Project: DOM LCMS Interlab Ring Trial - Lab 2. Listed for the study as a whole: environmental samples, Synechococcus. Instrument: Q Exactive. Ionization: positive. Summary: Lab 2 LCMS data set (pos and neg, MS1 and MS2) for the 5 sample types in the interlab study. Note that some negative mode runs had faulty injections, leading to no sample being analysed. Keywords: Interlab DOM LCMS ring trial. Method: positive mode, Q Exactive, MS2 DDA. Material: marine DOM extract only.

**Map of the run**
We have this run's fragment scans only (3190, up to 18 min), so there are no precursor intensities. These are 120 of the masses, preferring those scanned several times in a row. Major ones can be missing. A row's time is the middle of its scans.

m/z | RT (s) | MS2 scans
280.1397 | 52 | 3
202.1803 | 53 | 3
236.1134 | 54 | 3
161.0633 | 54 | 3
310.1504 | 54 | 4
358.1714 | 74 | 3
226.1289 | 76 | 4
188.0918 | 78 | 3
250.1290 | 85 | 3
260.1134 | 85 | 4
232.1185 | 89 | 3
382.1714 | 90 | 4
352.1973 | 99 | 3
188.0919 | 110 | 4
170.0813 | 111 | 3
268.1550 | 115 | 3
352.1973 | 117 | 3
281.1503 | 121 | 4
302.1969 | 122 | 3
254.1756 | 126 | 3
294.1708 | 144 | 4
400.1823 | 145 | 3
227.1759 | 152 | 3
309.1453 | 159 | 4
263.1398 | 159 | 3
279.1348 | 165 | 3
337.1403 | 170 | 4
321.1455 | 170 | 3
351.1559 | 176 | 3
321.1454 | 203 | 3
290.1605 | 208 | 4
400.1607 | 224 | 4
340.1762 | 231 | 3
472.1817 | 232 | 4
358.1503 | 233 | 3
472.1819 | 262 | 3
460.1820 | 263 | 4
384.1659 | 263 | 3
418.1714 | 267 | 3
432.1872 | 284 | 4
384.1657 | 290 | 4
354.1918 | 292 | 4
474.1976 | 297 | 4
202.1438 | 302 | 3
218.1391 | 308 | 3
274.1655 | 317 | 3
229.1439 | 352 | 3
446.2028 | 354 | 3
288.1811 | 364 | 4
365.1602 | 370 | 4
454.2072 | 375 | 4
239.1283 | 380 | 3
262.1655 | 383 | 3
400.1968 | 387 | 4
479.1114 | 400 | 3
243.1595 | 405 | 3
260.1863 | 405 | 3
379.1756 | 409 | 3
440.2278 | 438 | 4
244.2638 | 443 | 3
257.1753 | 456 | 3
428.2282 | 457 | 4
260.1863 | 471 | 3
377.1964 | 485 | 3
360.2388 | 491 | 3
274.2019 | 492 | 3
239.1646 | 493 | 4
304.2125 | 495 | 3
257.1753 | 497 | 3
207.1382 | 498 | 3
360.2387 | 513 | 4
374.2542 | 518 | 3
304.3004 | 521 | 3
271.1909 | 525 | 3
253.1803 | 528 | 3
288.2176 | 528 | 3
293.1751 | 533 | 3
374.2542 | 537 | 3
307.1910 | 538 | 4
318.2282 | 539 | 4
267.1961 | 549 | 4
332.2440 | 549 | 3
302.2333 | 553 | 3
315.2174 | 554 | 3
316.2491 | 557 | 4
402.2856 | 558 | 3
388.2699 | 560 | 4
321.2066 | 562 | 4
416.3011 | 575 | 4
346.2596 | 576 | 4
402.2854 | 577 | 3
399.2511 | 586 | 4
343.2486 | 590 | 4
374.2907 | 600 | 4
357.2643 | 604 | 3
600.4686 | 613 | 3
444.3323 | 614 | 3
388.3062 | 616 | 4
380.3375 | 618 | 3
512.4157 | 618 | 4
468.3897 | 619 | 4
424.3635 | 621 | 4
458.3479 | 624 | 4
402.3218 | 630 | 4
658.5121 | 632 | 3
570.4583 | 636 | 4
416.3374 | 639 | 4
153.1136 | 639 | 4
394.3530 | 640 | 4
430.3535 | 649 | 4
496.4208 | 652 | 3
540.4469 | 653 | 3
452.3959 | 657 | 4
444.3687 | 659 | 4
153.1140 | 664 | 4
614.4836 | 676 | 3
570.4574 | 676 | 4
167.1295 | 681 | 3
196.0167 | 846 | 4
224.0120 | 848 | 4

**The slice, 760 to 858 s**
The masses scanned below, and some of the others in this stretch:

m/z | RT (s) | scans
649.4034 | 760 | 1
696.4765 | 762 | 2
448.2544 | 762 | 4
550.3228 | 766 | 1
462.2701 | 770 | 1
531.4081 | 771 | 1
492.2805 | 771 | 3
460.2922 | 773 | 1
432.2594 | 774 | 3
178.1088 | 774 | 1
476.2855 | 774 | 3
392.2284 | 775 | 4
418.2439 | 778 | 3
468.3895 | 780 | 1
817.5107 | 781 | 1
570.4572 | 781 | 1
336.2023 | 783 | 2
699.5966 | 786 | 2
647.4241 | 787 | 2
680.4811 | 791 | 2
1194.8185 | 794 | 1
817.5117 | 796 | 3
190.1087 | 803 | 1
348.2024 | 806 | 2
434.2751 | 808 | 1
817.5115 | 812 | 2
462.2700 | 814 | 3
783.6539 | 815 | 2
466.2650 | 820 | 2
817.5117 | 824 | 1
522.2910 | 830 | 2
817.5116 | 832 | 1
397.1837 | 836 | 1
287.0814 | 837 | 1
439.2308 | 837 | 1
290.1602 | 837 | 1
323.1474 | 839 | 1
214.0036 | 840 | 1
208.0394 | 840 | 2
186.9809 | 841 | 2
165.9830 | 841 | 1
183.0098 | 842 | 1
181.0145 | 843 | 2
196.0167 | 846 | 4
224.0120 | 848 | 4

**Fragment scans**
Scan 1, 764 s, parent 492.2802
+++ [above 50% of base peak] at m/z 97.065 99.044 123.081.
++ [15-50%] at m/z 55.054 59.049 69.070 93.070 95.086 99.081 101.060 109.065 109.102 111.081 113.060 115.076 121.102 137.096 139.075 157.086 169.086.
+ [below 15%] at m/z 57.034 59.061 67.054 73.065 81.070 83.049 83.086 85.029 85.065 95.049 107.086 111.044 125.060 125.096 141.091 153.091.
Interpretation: Candidate ion formulas, none certain: C23H42NO10+ 0.76; C27H42NO5S+ 0.20. If right, neutral C23H38O10, [M+NH4]+. Assuming C23H42NO10+: assigned product ions: 169.086 C9H13O3+, 157.086 C8H13O3+, 153.091 C9H13O2+, 141.091 C8H13O2+, 139.075 C8H11O2+, 137.096 C9H13O+, 125.096 C8H13O+, 125.060 C7H9O2+, 121.102 C9H13+, 115.076 C6H11O2+, 113.060 C6H9O2+, 111.081 C7H11O+, 111.044 C6H7O2+, 109.102 C8H13+, 109.065 C7H9O+, 107.086 C8H11+, 101.060 C5H9O2+, 99.081 C6H11O+, 99.044 C5H7O2+, 97.065 C6H9O+, 95.086 C7H11+, 95.049 C6H7O+, 93.070 C7H9+, 85.065 C5H9O+, 85.029 C4H5O2+, 83.086 C6H11+, 83.049 C5H7O+, 81.070 C6H9+, 73.065 C4H9O+, 69.070 C5H9+, 67.054 C5H7+, 59.049 C3H7O+, 57.034 C3H5O+, 55.054 C4H7+. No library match. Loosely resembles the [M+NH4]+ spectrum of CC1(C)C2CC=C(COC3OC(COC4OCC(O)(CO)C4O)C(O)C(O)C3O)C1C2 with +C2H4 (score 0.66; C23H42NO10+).

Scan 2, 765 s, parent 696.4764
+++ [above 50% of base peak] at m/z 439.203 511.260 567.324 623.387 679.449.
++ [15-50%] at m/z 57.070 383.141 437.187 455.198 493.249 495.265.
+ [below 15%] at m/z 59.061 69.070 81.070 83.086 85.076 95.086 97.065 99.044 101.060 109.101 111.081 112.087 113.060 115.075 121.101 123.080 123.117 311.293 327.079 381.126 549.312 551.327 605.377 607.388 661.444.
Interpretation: Ion formula probably C42H67NO5P+. Confidence 0.62.
Assigned peaks:
57.070 C4H9+
69.070 C5H9+
81.070 C6H9+
95.086 C7H11+
97.065 C6H9O+
99.044 C5H7O2+
109.101 C8H13+
113.060 C6H9O2+
115.075 C6H11O2+
121.101 C9H13+
123.117 C9H15+
327.079 C18H16O4P+
383.141 C22H24O4P+
439.203 C26H32O4P+
455.198 C26H32O5P+
495.265 C30H40O4P+
511.260 C30H40O5P+ (loss of C12H27N)
551.327 C34H48O4P+ (loss of C8H19NO)
567.324 C34H48O5P+ (loss of C8H19N)
623.387 C38H56O5P+ (loss of C4H11N)
679.449 C42H64O5P+ (loss of NH3)

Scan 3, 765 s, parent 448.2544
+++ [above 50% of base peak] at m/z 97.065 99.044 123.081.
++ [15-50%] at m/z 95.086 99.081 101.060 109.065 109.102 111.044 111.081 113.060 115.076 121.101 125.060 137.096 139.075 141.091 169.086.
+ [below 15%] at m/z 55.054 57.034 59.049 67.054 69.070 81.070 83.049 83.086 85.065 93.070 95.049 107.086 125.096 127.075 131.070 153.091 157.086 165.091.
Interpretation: Ion formula probably C21H38NO9+. Another ion of the same compound would help confirm this. Confidence 0.78.
Assigned peaks:
55.054 C4H7+
57.034 C3H5O+
59.049 C3H7O+
67.054 C5H7+
69.070 C5H9+
81.070 C6H9+
83.049 C5H7O+
83.086 C6H11+
85.065 C5H9O+
93.070 C7H9+
95.049 C6H7O+
95.086 C7H11+
97.065 C6H9O+
99.044 C5H7O2+
99.081 C6H11O+
101.060 C5H9O2+
107.086 C8H11+
109.065 C7H9O+
109.102 C8H13+
111.044 C6H7O2+
111.081 C7H11O+
113.060 C6H9O2+
115.076 C6H11O2+
121.101 C9H13+
125.060 C7H9O2+
125.096 C8H13O+
127.075 C7H11O2+
131.070 C6H11O3+
137.096 C9H13O+
139.075 C8H11O2+
141.091 C8H13O2+
153.091 C9H13O2+
157.086 C8H13O3+
165.091 C10H13O2+
169.086 C9H13O3+

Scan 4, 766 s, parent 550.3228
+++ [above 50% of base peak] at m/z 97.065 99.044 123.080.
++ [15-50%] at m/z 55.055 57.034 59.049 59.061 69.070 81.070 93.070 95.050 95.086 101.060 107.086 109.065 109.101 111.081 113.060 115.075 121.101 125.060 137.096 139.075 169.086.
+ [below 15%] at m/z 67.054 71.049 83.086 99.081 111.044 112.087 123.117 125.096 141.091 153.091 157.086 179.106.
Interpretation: Candidate ion formulas, none certain: C26H48NO11+ 0.82. If right, neutral C26H44O11, [M+NH4]+. Assuming C26H48NO11+: assigned product ions: 179.106 C11H15O2+, 169.086 C9H13O3+, 157.086 C8H13O3+, 153.091 C9H13O2+, 141.091 C8H13O2+, 139.075 C8H11O2+, 137.096 C9H13O+, 125.096 C8H13O+, 125.060 C7H9O2+, 123.117 C9H15+, 121.101 C9H13+, 115.075 C6H11O2+, 113.060 C6H9O2+, 111.081 C7H11O+, 111.044 C6H7O2+, 109.101 C8H13+, 109.065 C7H9O+, 107.086 C8H11+, 101.060 C5H9O2+, 99.081 C6H11O+, 99.044 C5H7O2+, 97.065 C6H9O+, 95.086 C7H11+, 95.050 C6H7O+, 93.070 C7H9+, 83.086 C6H11+, 81.070 C6H9+, 71.049 C4H7O+, 69.070 C5H9+, 67.054 C5H7+, 59.049 C3H7O+, 57.034 C3H5O+, 55.055 C4H7+. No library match.

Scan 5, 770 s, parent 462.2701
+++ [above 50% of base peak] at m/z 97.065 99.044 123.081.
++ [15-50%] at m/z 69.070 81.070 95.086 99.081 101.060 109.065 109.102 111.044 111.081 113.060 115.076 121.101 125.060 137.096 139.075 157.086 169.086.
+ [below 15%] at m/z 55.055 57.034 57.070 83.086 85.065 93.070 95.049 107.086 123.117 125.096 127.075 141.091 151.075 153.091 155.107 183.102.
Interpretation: Candidate ion formulas, none certain: C22H40NO9+ 0.77; C26H40NO4S+ 0.10. If right, neutral C22H36O9, [M+NH4]+. Assuming C22H40NO9+: assigned product ions: 183.102 C10H15O3+, 169.086 C9H13O3+, 157.086 C8H13O3+, 155.107 C9H15O2+, 153.091 C9H13O2+, 151.075 C9H11O2+, 141.091 C8H13O2+, 139.075 C8H11O2+, 137.096 C9H13O+, 127.075 C7H11O2+, 125.096 C8H13O+, 125.060 C7H9O2+, 123.117 C9H15+, 121.101 C9H13+, 115.076 C6H11O2+, 113.060 C6H9O2+, 111.081 C7H11O+, 111.044 C6H7O2+, 109.102 C8H13+, 109.065 C7H9O+, 107.086 C8H11+, 101.060 C5H9O2+, 99.081 C6H11O+, 99.044 C5H7O2+, 97.065 C6H9O+, 95.086 C7H11+, 95.049 C6H7O+, 93.070 C7H9+, 85.065 C5H9O+, 83.086 C6H11+, 81.070 C6H9+, 69.070 C5H9+, 57.070 C4H9+, 57.034 C3H5O+, 55.055 C4H7+. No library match. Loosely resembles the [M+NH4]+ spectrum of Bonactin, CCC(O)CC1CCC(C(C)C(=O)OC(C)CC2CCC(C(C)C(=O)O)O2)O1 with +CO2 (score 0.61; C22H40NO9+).

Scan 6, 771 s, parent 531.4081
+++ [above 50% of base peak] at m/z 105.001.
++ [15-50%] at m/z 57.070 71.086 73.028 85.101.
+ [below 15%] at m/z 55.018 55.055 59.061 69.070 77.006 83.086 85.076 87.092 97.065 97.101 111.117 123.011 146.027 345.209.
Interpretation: Likely CCCCCCCCCCCCOC(=O)CCSCCC(=O)OCCCCCCC(O)CCCCC or a close isomer (C30H58O5S, [M+H]+). Confidence 0.86. Class: Carboxylic acids and derivatives.
Assigned peaks:
57.070 C4H9+
69.070 C5H9+
71.086 C5H11+
73.028 C3H5O2+
77.006 C2H5OS+
83.086 C6H11+
85.101 C6H13+
97.101 C7H13+
105.001 C3H5O2S+
111.117 C8H15+
123.011 C3H7O3S+
345.209 C18H33O4S+ (loss of C12H26O)

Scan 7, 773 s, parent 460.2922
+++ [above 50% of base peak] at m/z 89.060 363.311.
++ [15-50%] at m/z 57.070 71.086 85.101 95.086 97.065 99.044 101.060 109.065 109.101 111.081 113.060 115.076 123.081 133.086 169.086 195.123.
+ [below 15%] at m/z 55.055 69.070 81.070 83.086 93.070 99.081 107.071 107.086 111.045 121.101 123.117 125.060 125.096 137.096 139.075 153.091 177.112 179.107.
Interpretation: Ion formula probably C23H42NO8+. A better scan would help confirm this. Confidence 0.67.
Assigned peaks:
55.055 C4H7+
57.070 C4H9+
69.070 C5H9+
71.086 C5H11+
81.070 C6H9+
83.086 C6H11+
85.101 C6H13+
89.060 C4H9O2+
93.070 C7H9+
95.086 C7H11+
97.065 C6H9O+
99.044 C5H7O2+
99.081 C6H11O+
101.060 C5H9O2+
107.071 C4H11O3+
107.086 C8H11+
109.065 C7H9O+
109.101 C8H13+
111.045 C6H7O2+
111.081 C7H11O+
113.060 C6H9O2+
115.076 C6H11O2+
121.101 C9H13+
123.117 C9H15+
125.060 C7H9O2+
125.096 C8H13O+
133.086 C6H13O3+
137.096 C9H13O+
139.075 C8H11O2+
153.091 C9H13O2+
169.086 C9H13O3+
177.112 C8H17O4+
179.107 C11H15O2+
195.123 C8H19O5+

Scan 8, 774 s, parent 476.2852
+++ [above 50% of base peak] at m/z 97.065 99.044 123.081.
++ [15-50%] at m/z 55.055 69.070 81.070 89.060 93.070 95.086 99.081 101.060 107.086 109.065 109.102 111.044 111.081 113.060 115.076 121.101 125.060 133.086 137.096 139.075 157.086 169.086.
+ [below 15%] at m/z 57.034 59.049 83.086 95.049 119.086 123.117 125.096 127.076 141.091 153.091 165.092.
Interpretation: Ion formula probably C23H42NO9+. Confidence 0.55.
Assigned peaks:
55.055 C4H7+
57.034 C3H5O+
59.049 C3H7O+
69.070 C5H9+
81.070 C6H9+
83.086 C6H11+
89.060 C4H9O2+
93.070 C7H9+
95.049 C6H7O+
95.086 C7H11+
97.065 C6H9O+
99.044 C5H7O2+
99.081 C6H11O+
101.060 C5H9O2+
107.086 C8H11+
109.065 C7H9O+
109.102 C8H13+
111.044 C6H7O2+
111.081 C7H11O+
113.060 C6H9O2+
115.076 C6H11O2+
119.086 C9H11+
121.101 C9H13+
123.117 C9H15+
125.060 C7H9O2+
125.096 C8H13O+
127.076 C7H11O2+
133.086 C6H13O3+
137.096 C9H13O+
139.075 C8H11O2+
141.091 C8H13O2+
153.091 C9H13O2+
157.086 C8H13O3+
165.092 C10H13O2+
169.086 C9H13O3+

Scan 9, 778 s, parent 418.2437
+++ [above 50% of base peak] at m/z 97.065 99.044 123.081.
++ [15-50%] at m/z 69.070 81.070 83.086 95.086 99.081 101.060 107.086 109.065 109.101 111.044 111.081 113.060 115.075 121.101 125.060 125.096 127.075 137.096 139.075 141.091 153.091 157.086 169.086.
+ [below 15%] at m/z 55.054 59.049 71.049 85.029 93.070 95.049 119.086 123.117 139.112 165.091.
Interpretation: Ion formula probably C20H36NO8+. Confidence 0.80.
Assigned peaks:
55.054 C4H7+
59.049 C3H7O+
69.070 C5H9+
71.049 C4H7O+
81.070 C6H9+
83.086 C6H11+
85.029 C4H5O2+
93.070 C7H9+
95.049 C6H7O+
95.086 C7H11+
97.065 C6H9O+
99.044 C5H7O2+
99.081 C6H11O+
101.060 C5H9O2+
107.086 C8H11+
109.065 C7H9O+
109.101 C8H13+
111.044 C6H7O2+
111.081 C7H11O+
113.060 C6H9O2+
115.075 C6H11O2+
119.086 C9H11+
121.101 C9H13+
123.117 C9H15+
125.060 C7H9O2+
125.096 C8H13O+
127.075 C7H11O2+
137.096 C9H13O+
139.075 C8H11O2+
139.112 C9H15O+
141.091 C8H13O2+
153.091 C9H13O2+
157.086 C8H13O3+
165.091 C10H13O2+
169.086 C9H13O3+

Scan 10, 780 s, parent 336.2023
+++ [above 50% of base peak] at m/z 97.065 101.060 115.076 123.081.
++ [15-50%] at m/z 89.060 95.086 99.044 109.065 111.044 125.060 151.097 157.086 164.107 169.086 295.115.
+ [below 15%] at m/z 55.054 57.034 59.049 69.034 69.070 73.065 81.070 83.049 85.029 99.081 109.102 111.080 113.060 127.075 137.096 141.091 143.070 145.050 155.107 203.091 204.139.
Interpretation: C15H30NO7+; most likely C15H26O7 as [M+NH4]+. No structure assigned. Confidence 0.89.
Assigned peaks:
55.054 C4H7+
57.034 C3H5O+
59.049 C3H7O+
69.034 C4H5O+
69.070 C5H9+
73.065 C4H9O+
81.070 C6H9+
83.049 C5H7O+
85.029 C4H5O2+
89.060 C4H9O2+
95.086 C7H11+
97.065 C6H9O+
99.044 C5H7O2+
99.081 C6H11O+
101.060 C5H9O2+
109.065 C7H9O+
109.102 C8H13+
111.044 C6H7O2+
111.080 C7H11O+
113.060 C6H9O2+
115.076 C6H11O2+
125.060 C7H9O2+
127.075 C7H11O2+
137.096 C9H13O+
141.091 C8H13O2+ (loss of C7H17NO5)
143.070 C7H11O3+ (loss of C8H19NO4)
145.050 C6H9O4+ (loss of C9H21NO3)
151.097 C6H15O4+ (loss of C9H15NO3)
155.107 C9H15O2+ (loss of C6H15NO5)
157.086 C8H13O3+ (loss of C7H17NO4)
164.107 C10H14NO+
169.086 C9H13O3+
203.091 C9H15O5+ (loss of C6H15NO2)
204.139 C13H18NO+

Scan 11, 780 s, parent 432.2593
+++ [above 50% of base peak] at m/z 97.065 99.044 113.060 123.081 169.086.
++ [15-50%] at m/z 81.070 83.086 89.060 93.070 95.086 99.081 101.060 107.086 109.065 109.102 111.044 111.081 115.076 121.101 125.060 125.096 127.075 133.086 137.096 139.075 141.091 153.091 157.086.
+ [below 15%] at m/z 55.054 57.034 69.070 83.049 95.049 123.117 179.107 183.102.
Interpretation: C21H38NO8+; most likely C21H34O8 as [M+NH4]+. No structure assigned. Confidence 0.79.
Assigned peaks:
55.054 C4H7+
57.034 C3H5O+
69.070 C5H9+
81.070 C6H9+
83.049 C5H7O+
83.086 C6H11+
89.060 C4H9O2+
93.070 C7H9+
95.049 C6H7O+
95.086 C7H11+
97.065 C6H9O+
99.044 C5H7O2+
99.081 C6H11O+
101.060 C5H9O2+
107.086 C8H11+
109.065 C7H9O+
109.102 C8H13+
111.044 C6H7O2+
111.081 C7H11O+
113.060 C6H9O2+
115.076 C6H11O2+
121.101 C9H13+
123.117 C9H15+
125.060 C7H9O2+
125.096 C8H13O+
127.075 C7H11O2+
133.086 C6H13O3+
137.096 C9H13O+
139.075 C8H11O2+
141.091 C8H13O2+
153.091 C9H13O2+
157.086 C8H13O3+
169.086 C9H13O3+
179.107 C11H15O2+
183.102 C10H15O3+

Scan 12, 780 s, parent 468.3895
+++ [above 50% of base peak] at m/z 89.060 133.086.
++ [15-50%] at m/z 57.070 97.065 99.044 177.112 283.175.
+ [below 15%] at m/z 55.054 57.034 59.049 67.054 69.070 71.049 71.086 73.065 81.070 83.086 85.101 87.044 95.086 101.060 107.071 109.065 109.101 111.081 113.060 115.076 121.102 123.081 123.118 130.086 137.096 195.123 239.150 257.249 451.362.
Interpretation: C24H54NO7+; most likely C24H50O7 as [M+NH4]+. No structure assigned. Confidence 0.76. Class: Organooxygen compounds.
Assigned peaks:
55.054 C4H7+
57.070 C4H9+
59.049 C3H7O+
67.054 C5H7+
69.070 C5H9+
71.049 C4H7O+
71.086 C5H11+
73.065 C4H9O+
81.070 C6H9+
83.086 C6H11+
85.101 C6H13+
87.044 C4H7O2+
95.086 C7H11+
97.065 C6H9O+
99.044 C5H7O2+
101.060 C5H9O2+
107.071 C4H11O3+
109.065 C7H9O+
109.101 C8H13+
111.081 C7H11O+
113.060 C6H9O2+
115.076 C6H11O2+
121.102 C9H13+
283.175 C12H27O7+ (loss of C12H27N)
451.362 C24H51O7+ (loss of NH3)
Structure candidates for C24H50O7 [M+NH4]+, most likely first:
Hexaethylene glycol monododecyl ether, CCCCCCCCCCCCOCCOCCOCCOCCOCCOCCO, p=38%
CCCCCCCCCCC(C)OCCOCCOCCOCCOCCOCCO (in silico), p=5%
not listed, p=57%

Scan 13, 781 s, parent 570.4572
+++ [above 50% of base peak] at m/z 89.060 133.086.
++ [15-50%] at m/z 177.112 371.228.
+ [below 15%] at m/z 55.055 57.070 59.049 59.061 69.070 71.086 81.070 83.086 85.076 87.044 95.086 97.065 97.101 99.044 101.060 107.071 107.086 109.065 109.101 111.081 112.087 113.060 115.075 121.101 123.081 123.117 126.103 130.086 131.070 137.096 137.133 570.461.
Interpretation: Ion formula probably C29H64NO9+. This spectrum alone may not be enough to confirm it. Confidence 0.77.
Assigned peaks:
55.055 C4H7+
57.070 C4H9+
69.070 C5H9+
81.070 C6H9+
83.086 C6H11+
87.044 C4H7O2+
89.060 C4H9O2+
95.086 C7H11+
97.065 C6H9O+
99.044 C5H7O2+
101.060 C5H9O2+
107.071 C4H11O3+
107.086 C8H11+
109.065 C7H9O+
109.101 C8H13+
111.081 C7H11O+
113.060 C6H9O2+
115.075 C6H11O2+
121.101 C9H13+
123.117 C9H15+
131.070 C6H11O3+
133.086 C6H13O3+
137.096 C9H13O+
137.133 C10H17+
177.112 C8H17O4+
371.228 C16H35O9+ (loss of C13H29N)
570.461 C29H64NO9+ (precursor)
Structure candidates for C29H60O9 [M+NH4]+, most likely first:
CCCCCCCCCCCCCOCCOCCOCCOCCOCCOCCOCCOCCO, p=15%
not listed, p=85%

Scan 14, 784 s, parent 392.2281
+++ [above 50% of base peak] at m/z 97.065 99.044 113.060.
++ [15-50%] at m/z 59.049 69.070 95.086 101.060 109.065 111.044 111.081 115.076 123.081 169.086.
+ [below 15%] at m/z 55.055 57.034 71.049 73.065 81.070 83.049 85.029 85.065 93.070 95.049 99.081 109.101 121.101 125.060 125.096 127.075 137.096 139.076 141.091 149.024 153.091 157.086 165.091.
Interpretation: Ion formula probably C18H34NO8+. Confidence 0.55.
Assigned peaks:
55.055 C4H7+
57.034 C3H5O+
59.049 C3H7O+
69.070 C5H9+
71.049 C4H7O+
73.065 C4H9O+
81.070 C6H9+
83.049 C5H7O+
85.029 C4H5O2+
85.065 C5H9O+
93.070 C7H9+
95.049 C6H7O+
95.086 C7H11+
97.065 C6H9O+
99.044 C5H7O2+
99.081 C6H11O+
101.060 C5H9O2+
109.065 C7H9O+
109.101 C8H13+
111.044 C6H7O2+
111.081 C7H11O+
113.060 C6H9O2+
115.076 C6H11O2+
121.101 C9H13+
125.060 C7H9O2+
125.096 C8H13O+
127.075 C7H11O2+
137.096 C9H13O+
139.076 C8H11O2+
141.091 C8H13O2+
149.024 C8H5O3+
153.091 C9H13O2+
157.086 C8H13O3+
165.091 C10H13O2+
169.086 C9H13O3+

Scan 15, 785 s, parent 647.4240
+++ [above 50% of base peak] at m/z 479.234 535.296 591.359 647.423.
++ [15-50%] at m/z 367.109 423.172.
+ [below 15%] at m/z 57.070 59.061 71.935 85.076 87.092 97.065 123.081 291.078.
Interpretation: Mass differences fit C4H8 to 591.359. Low-mass fragments fit 85.076 C4H9N2+, 59.061 C2H7N2+, 57.070 C4H9+. No formula scored well. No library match.

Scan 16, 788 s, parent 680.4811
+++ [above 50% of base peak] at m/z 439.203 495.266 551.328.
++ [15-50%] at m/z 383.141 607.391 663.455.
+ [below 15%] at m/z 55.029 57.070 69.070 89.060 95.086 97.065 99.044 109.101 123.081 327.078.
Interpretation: [M+NH4]+ of C42H63O4P, probably Tris(2,4-di-tert-butylphenyl)phosphate, CC(C)(C)c1ccc(OP(=O)(Oc2ccc(C(C)(C)C)cc2C(C)(C)C)Oc2ccc(C(C)(C)C)cc2C(C)(C)C)c(C(C)(C)C)c1. Confidence 0.82. Class: Organic phosphoric acids and derivatives.
Assigned peaks:
57.070 C4H9+ (*C(C)(C)C)
97.065 C6H9O+
327.078 C18H16O4P+
383.141 C22H24O4P+
439.203 C26H32O4P+
495.266 C30H40O4P+ (loss of C12H27N)
551.328 C34H48O4P+ (loss of C8H19N)
607.391 C38H56O4P+ (loss of C4H11N)
663.455 C42H64O4P+ (loss of NH3)
Structure candidates for C42H63O4P [M+NH4]+, most likely first:
Tris(2,4-di-tert-butylphenyl)phosphate, CC(C)(C)c1ccc(OP(=O)(Oc2ccc(C(C)(C)C)cc2C(C)(C)C)Oc2ccc(C(C)(C)C)cc2C(C)(C)C)c(C(C)(C)C)c1, p=82%
not listed, p=18%

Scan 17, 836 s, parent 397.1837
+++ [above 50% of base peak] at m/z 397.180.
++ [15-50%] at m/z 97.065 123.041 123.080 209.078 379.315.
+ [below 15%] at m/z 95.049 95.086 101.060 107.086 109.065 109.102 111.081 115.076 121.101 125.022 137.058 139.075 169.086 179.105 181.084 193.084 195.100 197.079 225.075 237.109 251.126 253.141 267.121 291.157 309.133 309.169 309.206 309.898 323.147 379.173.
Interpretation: Mass differences fit H2O to 379.173, C6H10O4 to 251.126. Low-mass fragments fit 121.101 C9H13+, 115.076 C6H11O2+, 111.081 C7H11O+, 109.102 C8H13+, 107.086 C8H11+, 101.060 C5H9O2+, 97.065 C6H9O+, 95.086 C7H11+, 95.049 C6H7O+. No formula scored well. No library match.

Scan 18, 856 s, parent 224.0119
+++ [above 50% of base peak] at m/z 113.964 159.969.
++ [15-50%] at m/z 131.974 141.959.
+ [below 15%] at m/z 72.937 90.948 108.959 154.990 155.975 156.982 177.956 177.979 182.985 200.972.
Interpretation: Likely inorganic or metal-containing ion. Confidence 0.80.

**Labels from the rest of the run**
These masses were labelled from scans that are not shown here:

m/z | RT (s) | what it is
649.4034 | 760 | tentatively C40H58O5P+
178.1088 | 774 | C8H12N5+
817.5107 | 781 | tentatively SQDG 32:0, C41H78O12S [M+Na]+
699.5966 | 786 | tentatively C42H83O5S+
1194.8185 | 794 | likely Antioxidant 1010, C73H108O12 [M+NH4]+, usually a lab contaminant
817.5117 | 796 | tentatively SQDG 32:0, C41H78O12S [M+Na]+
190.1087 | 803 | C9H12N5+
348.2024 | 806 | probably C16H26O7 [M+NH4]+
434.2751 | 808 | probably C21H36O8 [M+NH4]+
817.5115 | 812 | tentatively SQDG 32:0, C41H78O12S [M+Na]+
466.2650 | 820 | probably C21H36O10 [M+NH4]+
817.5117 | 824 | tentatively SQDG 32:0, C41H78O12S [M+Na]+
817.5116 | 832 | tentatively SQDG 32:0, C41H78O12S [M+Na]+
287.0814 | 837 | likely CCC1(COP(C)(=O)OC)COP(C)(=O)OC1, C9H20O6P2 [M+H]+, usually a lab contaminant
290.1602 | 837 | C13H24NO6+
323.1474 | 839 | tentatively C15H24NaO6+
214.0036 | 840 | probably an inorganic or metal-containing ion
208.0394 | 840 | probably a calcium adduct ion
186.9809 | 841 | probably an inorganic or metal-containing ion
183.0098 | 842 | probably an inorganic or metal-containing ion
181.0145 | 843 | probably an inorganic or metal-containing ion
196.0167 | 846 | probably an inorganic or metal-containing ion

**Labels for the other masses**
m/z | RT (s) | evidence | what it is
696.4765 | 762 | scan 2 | tentatively C42H67NO5P+
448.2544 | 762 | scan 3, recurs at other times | tentatively C21H38NO9+ (perhaps background, or a peak's tail)
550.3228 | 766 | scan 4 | unlabelled
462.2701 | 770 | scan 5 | unlabelled
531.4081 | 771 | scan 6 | likely CCCCCCCCCCCCOC(=O)CCSCCC(=O)OCCCCCCC(O)CCCCC or an isomer, C30H58O5S [M+H]+, usually a lab contaminant
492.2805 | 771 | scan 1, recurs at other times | unlabelled (perhaps background, or a peak's tail)
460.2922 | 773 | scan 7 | tentatively C23H42NO8+
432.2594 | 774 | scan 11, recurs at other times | probably C21H34O8 [M+NH4]+ (perhaps background, or a peak's tail)
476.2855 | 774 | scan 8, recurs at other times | tentatively C23H42NO9+ (perhaps background, or a peak's tail)
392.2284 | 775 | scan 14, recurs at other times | tentatively C18H34NO8+ (perhaps background, or a peak's tail)
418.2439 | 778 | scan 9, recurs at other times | tentatively C20H36NO8+ (perhaps background, or a peak's tail)
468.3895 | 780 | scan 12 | probably C24H50O7 [M+NH4]+
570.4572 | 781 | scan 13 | tentatively C29H64NO9+
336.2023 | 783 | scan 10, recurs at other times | probably C15H26O7 [M+NH4]+ (perhaps background, or a peak's tail)
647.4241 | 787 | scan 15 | unlabelled
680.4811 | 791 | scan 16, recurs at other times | likely Tris(2,4-di-tert-butylphenyl)phosphate, C42H63O4P [M+NH4]+, usually a lab contaminant (perhaps background, or a peak's tail)
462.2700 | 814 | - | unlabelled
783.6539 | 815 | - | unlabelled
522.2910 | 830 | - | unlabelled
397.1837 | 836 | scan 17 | unlabelled
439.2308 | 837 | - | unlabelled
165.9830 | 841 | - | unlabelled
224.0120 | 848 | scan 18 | probably an inorganic or metal-containing ion